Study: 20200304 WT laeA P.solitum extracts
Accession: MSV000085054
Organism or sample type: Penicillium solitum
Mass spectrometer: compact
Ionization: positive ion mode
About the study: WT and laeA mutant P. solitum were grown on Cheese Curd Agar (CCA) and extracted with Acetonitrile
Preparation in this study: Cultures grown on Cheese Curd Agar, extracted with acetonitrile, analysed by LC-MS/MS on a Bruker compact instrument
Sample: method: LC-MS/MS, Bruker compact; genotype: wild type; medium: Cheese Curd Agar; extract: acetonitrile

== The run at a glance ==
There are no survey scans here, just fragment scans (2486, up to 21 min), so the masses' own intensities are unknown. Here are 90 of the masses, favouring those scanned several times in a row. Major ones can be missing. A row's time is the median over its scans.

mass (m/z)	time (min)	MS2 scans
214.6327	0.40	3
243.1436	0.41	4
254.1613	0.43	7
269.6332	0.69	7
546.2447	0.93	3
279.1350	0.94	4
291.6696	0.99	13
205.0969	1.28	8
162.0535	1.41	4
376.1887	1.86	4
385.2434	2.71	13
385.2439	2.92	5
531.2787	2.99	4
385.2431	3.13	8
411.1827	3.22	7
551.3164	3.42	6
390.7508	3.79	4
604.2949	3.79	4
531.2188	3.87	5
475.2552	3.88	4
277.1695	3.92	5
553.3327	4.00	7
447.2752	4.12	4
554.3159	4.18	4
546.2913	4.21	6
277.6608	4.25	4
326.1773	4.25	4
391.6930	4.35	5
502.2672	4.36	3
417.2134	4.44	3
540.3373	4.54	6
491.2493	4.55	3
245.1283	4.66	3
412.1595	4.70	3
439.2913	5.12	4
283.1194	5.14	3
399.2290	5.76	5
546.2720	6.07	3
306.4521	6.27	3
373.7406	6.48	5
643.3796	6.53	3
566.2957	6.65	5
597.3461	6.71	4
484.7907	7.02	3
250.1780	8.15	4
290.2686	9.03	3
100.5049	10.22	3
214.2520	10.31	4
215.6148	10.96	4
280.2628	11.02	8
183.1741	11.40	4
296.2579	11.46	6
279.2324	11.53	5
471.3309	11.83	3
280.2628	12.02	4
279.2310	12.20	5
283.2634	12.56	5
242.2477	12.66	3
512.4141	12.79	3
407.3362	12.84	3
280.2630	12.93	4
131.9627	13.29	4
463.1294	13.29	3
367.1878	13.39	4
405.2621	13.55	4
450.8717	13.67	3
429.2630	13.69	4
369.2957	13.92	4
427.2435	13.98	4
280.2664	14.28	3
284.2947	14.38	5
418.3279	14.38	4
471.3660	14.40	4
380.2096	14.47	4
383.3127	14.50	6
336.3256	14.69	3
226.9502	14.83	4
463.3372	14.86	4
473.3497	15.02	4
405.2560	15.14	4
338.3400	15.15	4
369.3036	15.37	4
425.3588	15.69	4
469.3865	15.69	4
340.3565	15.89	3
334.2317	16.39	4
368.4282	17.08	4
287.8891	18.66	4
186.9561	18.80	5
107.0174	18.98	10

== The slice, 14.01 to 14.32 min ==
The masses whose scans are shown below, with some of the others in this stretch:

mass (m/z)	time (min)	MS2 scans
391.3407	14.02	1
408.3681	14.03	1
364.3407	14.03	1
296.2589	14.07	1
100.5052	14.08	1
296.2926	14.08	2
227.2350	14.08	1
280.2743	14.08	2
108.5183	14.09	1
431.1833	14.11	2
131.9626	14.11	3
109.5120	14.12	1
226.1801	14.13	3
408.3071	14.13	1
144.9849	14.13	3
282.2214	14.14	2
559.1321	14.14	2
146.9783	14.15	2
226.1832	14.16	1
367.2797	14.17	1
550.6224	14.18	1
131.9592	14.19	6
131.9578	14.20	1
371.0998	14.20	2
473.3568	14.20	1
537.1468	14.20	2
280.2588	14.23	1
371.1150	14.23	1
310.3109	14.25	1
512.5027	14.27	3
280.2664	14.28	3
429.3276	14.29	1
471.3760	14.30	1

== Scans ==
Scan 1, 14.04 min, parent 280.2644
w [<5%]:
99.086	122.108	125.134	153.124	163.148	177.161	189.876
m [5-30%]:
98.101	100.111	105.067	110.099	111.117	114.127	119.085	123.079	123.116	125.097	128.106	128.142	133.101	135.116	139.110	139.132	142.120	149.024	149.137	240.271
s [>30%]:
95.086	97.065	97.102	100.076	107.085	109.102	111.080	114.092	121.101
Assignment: Tentative composition C18H34NO+.

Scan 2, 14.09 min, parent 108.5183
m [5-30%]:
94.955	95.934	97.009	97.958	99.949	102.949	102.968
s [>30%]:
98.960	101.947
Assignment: Likely inorganic or metal-containing ion.

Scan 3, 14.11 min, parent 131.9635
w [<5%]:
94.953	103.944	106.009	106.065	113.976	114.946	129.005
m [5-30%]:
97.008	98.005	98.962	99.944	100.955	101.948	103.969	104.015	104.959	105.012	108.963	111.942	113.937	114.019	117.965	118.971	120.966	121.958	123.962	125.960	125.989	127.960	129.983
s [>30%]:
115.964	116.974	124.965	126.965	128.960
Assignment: Likely inorganic or metal-containing ion.

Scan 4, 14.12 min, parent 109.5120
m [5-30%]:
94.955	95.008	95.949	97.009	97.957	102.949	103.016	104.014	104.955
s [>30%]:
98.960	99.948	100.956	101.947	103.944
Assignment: Likely inorganic or metal-containing ion.

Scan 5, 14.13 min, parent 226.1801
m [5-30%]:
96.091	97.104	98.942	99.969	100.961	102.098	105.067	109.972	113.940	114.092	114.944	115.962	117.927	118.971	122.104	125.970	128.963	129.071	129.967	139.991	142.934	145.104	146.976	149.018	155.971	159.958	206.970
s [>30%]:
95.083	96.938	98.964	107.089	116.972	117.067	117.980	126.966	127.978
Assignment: Tentative composition C13H24NO2+. A better scan would help confirm this. Some main peaks are unassigned, so the spectrum may be mixed.

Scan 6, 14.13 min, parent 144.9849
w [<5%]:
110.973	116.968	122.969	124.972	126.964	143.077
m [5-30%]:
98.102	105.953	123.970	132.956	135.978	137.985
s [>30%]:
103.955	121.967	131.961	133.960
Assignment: Likely inorganic or metal-containing ion.

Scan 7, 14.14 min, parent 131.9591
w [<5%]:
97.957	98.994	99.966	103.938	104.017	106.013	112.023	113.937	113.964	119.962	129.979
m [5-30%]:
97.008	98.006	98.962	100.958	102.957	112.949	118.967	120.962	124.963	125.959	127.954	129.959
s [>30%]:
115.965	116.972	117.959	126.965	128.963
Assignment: Likely inorganic or metal-containing ion.

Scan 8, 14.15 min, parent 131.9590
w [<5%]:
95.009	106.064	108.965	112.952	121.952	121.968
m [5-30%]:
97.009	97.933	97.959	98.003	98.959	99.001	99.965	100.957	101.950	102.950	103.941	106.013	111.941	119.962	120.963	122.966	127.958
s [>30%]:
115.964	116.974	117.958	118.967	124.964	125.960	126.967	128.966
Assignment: Likely inorganic or metal-containing ion.

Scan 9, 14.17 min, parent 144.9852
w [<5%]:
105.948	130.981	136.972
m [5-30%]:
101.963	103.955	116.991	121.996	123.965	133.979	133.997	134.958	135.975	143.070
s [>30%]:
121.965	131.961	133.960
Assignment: Likely inorganic or metal-containing ion.

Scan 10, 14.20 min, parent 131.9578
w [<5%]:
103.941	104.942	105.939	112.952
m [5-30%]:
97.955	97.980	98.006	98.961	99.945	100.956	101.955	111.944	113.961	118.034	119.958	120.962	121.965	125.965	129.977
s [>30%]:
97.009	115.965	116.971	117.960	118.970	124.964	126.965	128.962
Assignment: Likely inorganic or metal-containing ion.

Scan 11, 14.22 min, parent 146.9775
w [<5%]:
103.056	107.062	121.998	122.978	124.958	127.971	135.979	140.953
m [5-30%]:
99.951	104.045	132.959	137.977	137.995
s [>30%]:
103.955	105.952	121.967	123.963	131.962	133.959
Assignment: Likely inorganic or metal-containing ion.

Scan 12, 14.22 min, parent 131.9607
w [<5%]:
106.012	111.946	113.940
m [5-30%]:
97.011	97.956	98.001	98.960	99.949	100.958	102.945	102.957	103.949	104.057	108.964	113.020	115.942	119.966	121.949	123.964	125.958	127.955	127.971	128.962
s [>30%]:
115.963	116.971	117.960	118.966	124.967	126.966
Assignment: Likely inorganic or metal-containing ion.

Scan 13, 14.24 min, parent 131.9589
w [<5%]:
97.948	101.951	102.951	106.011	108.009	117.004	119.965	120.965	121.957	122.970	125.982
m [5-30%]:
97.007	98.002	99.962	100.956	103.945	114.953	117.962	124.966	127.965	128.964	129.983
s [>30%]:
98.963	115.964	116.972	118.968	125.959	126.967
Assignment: Likely inorganic or metal-containing ion.

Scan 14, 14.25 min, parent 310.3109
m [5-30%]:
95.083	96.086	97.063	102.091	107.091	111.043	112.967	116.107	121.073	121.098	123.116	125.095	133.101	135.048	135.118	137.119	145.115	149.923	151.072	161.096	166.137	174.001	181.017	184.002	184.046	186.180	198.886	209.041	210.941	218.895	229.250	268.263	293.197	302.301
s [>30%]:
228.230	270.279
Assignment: Tentative composition C20H40NO+.

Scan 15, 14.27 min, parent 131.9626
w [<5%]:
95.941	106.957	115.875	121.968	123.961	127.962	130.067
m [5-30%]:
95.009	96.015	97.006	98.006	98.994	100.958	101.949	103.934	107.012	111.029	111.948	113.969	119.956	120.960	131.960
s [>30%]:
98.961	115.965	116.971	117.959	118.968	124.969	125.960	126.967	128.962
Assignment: Likely inorganic or metal-containing ion.

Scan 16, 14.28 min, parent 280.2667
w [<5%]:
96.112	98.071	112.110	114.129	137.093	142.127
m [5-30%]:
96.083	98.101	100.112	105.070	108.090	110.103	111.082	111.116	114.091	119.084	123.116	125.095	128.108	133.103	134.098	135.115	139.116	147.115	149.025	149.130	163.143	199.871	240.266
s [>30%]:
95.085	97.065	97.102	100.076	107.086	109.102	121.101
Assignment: Tentative composition C18H34NO+.

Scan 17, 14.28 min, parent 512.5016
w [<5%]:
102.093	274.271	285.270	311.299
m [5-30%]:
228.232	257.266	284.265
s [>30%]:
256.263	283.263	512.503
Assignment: Composition C32H66NO3+; not identified further.

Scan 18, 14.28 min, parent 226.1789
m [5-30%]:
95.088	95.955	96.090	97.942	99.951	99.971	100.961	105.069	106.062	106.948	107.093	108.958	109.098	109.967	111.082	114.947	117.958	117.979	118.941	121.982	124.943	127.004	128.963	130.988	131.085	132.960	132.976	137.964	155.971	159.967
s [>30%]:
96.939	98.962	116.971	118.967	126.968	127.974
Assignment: Tentative composition C13H24NO2+. A better scan would help confirm this. Some main peaks are unassigned, so the spectrum may be mixed.

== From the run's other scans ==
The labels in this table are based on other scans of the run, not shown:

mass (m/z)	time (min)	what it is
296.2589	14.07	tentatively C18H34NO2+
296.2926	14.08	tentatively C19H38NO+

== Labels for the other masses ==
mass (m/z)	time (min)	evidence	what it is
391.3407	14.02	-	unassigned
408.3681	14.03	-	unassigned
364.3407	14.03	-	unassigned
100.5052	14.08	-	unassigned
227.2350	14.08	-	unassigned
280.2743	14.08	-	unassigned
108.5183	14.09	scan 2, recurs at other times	probably an inorganic or metal-containing ion (perhaps background, or a peak's tail)
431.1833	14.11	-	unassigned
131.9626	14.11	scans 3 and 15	probably an inorganic or metal-containing ion
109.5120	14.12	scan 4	probably an inorganic or metal-containing ion
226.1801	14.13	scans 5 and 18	tentatively C13H24NO2+ (the spectrum may be mixed)
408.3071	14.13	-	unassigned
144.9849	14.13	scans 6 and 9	probably an inorganic or metal-containing ion
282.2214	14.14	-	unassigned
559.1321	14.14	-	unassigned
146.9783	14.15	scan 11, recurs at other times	probably an inorganic or metal-containing ion (perhaps background, or a peak's tail)
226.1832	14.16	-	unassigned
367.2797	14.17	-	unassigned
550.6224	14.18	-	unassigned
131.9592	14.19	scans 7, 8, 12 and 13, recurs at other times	probably an inorganic or metal-containing ion (perhaps background, or a peak's tail)
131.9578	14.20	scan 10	probably an inorganic or metal-containing ion
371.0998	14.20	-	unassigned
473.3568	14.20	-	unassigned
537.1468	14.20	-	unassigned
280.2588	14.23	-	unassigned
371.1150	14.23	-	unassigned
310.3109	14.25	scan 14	tentatively C20H40NO+
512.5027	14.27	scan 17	C32H66NO3+
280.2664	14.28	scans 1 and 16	tentatively C18H34NO+
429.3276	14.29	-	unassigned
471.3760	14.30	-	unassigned